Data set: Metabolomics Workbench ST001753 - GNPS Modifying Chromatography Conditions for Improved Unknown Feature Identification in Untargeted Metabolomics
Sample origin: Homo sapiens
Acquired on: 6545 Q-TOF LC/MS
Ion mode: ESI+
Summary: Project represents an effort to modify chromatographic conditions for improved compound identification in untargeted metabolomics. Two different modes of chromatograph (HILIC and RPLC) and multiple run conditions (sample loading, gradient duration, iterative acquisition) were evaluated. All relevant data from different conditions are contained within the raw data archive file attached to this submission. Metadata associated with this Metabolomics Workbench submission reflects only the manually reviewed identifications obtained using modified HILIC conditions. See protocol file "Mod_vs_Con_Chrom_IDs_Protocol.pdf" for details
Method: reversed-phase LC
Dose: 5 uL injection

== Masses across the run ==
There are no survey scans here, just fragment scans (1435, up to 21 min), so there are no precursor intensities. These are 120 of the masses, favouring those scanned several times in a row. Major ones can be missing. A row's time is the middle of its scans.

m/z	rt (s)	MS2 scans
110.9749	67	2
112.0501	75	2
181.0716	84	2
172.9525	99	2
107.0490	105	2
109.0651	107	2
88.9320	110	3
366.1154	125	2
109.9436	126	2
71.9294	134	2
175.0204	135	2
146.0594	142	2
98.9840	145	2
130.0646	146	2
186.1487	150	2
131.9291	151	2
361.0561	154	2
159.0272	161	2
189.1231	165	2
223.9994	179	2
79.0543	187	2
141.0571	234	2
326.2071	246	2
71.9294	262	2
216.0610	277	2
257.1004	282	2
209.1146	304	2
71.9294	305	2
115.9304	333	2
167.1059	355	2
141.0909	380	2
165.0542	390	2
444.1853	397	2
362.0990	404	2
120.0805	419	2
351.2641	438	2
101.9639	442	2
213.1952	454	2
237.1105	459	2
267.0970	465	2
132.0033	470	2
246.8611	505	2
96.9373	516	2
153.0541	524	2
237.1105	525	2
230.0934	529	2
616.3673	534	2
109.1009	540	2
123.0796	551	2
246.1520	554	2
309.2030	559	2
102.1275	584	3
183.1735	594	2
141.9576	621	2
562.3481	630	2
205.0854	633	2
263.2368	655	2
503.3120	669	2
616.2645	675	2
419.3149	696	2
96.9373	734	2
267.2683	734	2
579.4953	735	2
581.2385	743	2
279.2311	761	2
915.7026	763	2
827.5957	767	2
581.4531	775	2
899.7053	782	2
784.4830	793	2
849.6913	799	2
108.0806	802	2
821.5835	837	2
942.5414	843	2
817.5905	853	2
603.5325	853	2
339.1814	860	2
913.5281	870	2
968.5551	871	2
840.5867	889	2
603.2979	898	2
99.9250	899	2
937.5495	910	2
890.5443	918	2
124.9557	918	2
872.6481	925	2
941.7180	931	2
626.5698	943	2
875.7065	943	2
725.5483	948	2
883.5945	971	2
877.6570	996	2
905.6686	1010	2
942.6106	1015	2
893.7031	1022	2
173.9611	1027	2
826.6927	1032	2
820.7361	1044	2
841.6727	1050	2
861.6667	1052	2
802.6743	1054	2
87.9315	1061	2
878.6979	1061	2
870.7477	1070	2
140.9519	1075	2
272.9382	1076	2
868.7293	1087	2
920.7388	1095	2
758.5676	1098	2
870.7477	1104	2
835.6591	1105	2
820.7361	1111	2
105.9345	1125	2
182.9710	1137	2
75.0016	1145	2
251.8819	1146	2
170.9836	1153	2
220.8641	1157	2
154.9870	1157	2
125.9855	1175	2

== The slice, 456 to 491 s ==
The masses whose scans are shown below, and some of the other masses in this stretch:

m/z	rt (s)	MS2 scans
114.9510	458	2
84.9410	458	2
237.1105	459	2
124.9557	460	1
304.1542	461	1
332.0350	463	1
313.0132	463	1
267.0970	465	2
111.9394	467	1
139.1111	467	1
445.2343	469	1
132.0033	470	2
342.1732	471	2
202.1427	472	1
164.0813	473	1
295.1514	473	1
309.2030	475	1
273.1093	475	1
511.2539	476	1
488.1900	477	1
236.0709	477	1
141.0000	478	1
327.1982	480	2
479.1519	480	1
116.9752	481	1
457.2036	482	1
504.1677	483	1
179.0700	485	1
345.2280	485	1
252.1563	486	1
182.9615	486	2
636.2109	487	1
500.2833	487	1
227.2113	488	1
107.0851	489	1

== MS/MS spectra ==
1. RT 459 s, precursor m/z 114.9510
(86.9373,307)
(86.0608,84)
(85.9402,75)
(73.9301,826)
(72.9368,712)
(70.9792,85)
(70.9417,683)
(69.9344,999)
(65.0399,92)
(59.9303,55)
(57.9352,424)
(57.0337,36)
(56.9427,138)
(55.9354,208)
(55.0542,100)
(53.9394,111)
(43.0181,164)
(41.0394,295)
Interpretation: Likely inorganic or metal-containing ion.

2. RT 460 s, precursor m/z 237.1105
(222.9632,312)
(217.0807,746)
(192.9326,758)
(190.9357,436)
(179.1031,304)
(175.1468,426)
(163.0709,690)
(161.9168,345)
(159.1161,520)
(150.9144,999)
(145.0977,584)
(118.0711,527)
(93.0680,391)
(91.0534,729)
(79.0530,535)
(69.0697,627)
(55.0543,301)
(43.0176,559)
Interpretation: Tentative composition C11H18NaO4+. The call may need more than this one scan. Some main peaks are unassigned, so the spectrum may be mixed.

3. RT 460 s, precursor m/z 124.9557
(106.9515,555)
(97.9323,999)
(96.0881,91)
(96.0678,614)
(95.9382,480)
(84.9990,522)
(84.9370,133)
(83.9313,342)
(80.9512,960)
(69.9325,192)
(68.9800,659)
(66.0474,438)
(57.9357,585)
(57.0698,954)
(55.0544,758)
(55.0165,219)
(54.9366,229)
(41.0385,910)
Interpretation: Not annotated.

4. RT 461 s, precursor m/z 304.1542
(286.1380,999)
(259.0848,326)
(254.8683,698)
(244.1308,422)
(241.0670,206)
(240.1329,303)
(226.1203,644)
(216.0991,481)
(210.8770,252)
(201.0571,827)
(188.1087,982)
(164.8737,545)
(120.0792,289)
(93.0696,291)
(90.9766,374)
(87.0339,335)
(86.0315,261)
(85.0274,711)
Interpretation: Ion formula C17H22NO4+; adduct and structure open. Some main peaks are unassigned, so the spectrum may be mixed.

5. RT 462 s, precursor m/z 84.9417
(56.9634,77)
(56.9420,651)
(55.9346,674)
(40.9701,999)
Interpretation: Likely inorganic or metal-containing ion.

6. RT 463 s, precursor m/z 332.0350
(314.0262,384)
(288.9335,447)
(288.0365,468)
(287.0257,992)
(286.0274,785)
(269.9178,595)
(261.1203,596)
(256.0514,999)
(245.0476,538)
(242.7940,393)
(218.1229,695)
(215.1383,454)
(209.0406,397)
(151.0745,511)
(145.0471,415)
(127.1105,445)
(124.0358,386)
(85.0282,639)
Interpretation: Mass differences fit CH2O2 to 286.0274. By mass alone: 85.0282 C4H5O2+.

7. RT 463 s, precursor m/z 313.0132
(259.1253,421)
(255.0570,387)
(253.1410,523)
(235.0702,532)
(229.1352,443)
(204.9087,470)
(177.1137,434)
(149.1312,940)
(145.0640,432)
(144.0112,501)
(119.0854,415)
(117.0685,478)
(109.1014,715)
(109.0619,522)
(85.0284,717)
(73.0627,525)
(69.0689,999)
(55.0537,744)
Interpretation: By mass alone: 109.1014 C8H13+, 85.0284 C4H5O2+, 69.0689 C5H9+, 55.0537 C4H7+.

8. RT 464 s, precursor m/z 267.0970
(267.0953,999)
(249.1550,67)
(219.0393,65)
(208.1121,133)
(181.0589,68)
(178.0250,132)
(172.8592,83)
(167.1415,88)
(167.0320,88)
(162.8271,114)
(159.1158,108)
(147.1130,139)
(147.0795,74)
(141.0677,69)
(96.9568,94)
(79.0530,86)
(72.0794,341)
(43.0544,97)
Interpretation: By mass alone: 43.0544 C3H7+.

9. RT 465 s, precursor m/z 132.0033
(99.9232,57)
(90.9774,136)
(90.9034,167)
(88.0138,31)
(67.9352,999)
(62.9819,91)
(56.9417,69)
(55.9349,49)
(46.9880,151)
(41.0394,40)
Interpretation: Likely inorganic or metal-containing ion.

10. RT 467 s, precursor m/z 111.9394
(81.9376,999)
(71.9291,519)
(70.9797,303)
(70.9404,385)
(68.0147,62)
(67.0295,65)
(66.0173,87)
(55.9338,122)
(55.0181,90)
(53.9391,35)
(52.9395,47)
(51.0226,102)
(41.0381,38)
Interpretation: Likely inorganic or metal-containing ion.

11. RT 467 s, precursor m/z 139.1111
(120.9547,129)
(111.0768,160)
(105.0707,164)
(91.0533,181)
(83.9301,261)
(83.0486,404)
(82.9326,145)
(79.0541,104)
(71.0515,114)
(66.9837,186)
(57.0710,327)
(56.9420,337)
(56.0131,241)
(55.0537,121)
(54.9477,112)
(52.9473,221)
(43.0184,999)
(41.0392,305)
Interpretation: Tentative composition C9H15O+.
Chance of each structure for C9H14O [M+H]+:
0.18 Trans,cis-2,6-Nonadienal, CCC=CCCC=CC=O
0.09 2-pentylfuran, CCCCCc1ccco1
0.07 3-(3-methylbutyl)furan, CC(C)CCc1ccoc1
0.03 3-pentylfuran, CCCCCc1ccoc1
0.63 other
Annotated peaks:
105.0707: C8H9+
91.0533: C7H7+
83.0486: C5H7O+ (C4H8 lost)
79.0541: C6H7+ (C3H8O lost)
57.0710: C4H9+ (C5H6O lost)
55.0537: C4H7+ (C5H8O lost)
43.0184: C2H3O+ (C7H12 lost)
41.0392: C3H5+ (C6H10O lost)

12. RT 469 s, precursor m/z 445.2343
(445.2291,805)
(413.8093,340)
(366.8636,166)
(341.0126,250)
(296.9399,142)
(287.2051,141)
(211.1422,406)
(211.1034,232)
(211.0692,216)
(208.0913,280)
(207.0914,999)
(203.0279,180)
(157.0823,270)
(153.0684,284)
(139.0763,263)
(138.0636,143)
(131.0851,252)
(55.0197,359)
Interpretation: By mass alone: 139.0763 C8H11O2+, 131.0851 C10H11+.

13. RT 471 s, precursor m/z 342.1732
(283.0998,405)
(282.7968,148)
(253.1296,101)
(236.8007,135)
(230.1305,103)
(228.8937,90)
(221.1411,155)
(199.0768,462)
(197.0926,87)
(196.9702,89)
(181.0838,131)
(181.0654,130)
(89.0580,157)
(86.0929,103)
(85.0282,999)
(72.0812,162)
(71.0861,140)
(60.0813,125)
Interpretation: Mass differences fit C3H9N to 283.0998. By mass alone: 85.0282 C4H5O2+, 72.0812 C4H10N+, 71.0861 C5H11+, 60.0813 C3H10N+. Often a marker: 85.0282 (the acylcarnitine marker); isomers are possible.

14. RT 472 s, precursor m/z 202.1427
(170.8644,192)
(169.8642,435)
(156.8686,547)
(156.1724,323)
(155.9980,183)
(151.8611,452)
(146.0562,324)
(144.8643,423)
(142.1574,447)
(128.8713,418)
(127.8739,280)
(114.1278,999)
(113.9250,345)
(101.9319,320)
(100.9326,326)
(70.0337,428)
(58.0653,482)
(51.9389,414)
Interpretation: By mass alone: 114.1278 C7H16N+, 58.0653 C3H8N+.

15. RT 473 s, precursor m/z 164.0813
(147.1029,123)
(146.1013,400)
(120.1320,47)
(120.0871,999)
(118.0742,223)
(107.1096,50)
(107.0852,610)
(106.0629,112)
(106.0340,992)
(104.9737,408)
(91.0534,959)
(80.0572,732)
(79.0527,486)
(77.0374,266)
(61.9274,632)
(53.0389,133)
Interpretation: By mass alone: 107.0852 C8H11+, 53.0389 C4H5+.

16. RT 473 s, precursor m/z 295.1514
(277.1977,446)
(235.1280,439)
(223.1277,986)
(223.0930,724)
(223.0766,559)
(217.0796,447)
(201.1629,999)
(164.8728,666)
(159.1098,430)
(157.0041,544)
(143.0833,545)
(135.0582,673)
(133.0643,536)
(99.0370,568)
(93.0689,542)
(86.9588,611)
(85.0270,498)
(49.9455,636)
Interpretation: Unassigned.

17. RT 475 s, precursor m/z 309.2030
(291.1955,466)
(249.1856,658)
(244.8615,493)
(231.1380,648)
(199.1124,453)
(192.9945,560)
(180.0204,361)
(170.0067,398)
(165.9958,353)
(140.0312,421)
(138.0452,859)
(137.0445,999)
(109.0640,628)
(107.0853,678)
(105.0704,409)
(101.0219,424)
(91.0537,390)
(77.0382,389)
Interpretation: By mass alone: 107.0853 C8H11+, 105.0704 C8H9+, 91.0537 C7H7+, 77.0382 C6H5+. Often a marker: 91.0537 (benzyl or tropylium); isomers are possible.

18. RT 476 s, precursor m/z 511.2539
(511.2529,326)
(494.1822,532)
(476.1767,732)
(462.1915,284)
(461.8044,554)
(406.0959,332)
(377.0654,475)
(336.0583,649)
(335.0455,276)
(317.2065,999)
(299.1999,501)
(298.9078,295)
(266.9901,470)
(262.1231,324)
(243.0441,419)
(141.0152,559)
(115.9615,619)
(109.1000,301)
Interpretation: Tentative composition C26H39O10+. Some main peaks are unassigned, so the spectrum may be mixed.

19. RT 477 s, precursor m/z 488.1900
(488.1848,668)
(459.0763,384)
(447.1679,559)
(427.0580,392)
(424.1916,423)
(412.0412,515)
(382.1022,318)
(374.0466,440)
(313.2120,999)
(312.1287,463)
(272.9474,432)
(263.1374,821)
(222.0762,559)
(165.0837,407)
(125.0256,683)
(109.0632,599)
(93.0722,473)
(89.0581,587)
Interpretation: No confident match or formula.

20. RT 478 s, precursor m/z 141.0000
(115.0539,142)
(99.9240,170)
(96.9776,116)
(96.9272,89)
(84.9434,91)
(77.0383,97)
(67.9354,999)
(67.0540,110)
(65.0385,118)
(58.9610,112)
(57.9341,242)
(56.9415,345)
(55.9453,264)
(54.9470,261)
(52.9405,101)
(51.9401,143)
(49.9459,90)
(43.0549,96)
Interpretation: By mass alone: 77.0383 C6H5+, 65.0385 C5H5+.

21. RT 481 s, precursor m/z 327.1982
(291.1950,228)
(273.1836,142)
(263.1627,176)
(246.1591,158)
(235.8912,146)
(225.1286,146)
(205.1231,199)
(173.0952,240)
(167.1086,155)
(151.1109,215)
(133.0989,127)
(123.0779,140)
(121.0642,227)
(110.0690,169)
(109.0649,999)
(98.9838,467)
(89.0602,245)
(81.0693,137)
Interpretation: By mass alone: 89.0602 C4H9O2+, 81.0693 C6H9+. Often a marker: 89.0602 (polyethylene glycol unit); isomers are possible.

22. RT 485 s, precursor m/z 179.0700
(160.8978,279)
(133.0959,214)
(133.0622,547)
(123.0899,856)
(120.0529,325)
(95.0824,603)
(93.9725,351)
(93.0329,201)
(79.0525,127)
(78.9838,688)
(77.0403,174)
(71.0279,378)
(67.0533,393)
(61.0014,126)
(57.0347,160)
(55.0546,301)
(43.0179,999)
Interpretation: Tentative composition C10H11O3+. Some main peaks are unassigned, so the spectrum may be mixed.

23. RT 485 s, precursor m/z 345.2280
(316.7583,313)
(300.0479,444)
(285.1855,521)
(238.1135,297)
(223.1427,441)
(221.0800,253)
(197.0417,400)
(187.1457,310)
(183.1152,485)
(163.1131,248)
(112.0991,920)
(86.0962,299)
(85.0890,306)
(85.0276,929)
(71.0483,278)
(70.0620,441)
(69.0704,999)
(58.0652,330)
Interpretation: By mass alone: 86.0962 C5H12N+, 69.0704 C5H9+, 58.0652 C3H8N+. Often a marker: 86.0962 (leucine or isoleucine immonium); isomers are possible.

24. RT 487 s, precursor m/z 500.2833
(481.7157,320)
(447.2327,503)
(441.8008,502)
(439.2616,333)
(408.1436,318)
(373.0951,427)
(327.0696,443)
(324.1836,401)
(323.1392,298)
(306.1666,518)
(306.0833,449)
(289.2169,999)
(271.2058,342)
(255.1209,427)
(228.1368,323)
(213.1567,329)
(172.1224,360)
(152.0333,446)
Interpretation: Tentative composition C25H42NO9+. The call may need more than this one scan.

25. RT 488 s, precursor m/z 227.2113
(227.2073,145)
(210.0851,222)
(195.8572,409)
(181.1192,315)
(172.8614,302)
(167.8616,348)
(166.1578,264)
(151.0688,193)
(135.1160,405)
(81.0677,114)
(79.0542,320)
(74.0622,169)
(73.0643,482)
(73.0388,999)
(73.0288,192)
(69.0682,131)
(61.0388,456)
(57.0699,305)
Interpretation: Formula candidates: C13H27N2O+, score 0.31. By mass alone: 73.0388 C2H5N2O+, 57.0699 C4H9+.

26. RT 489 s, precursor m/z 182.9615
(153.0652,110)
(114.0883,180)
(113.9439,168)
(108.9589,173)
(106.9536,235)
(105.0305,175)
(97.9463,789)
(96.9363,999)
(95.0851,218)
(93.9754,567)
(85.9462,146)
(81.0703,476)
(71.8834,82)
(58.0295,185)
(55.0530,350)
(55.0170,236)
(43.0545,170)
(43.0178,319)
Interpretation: Likely inorganic or metal-containing ion. A better scan would help confirm this.

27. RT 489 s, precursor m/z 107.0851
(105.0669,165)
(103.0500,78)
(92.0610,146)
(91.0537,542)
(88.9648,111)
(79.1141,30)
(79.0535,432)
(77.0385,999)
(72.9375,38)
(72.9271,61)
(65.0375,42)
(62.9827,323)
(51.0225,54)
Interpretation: Ion formula C8H11+; adduct and structure open.
Annotated peaks:
92.0610: C7H8+•
91.0537: C7H7+ (CH4 lost)
79.0535: C6H7+ (C2H4 lost)
77.0385: C6H5+ (C2H6 lost)
65.0375: C5H5+ (C3H6 lost)
51.0225: C4H3+ (C4H8 lost)

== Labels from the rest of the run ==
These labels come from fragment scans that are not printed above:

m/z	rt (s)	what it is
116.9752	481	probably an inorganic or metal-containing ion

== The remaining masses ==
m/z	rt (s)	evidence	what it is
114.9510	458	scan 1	probably an inorganic or metal-containing ion
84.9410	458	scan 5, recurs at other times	probably an inorganic or metal-containing ion (perhaps background, or a peak's tail)
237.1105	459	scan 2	tentatively C11H18NaO4+ (the spectrum may be mixed)
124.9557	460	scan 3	not assigned
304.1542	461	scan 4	probably C17H22NO4+ (the spectrum may be mixed)
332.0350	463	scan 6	not assigned
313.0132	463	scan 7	not assigned
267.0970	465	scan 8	not assigned
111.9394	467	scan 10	probably an inorganic or metal-containing ion
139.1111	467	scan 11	tentatively C9H15O+
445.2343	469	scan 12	not assigned
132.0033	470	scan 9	probably an inorganic or metal-containing ion
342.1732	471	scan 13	not assigned
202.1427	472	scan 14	not assigned
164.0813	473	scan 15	not assigned
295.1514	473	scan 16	not assigned
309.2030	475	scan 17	not assigned
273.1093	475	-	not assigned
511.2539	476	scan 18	tentatively C26H39O10+ (the spectrum may be mixed)
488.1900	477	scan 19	not assigned
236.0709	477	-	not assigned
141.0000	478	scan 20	not assigned
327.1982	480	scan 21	not assigned
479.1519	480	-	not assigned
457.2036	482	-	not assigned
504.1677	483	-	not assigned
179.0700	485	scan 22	tentatively C10H11O3+ (the spectrum may be mixed)
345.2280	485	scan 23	not assigned
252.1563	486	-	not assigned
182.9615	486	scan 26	probably an inorganic or metal-containing ion
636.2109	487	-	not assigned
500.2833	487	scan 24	tentatively C25H42NO9+
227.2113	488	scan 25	not assigned
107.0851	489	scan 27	C8H11+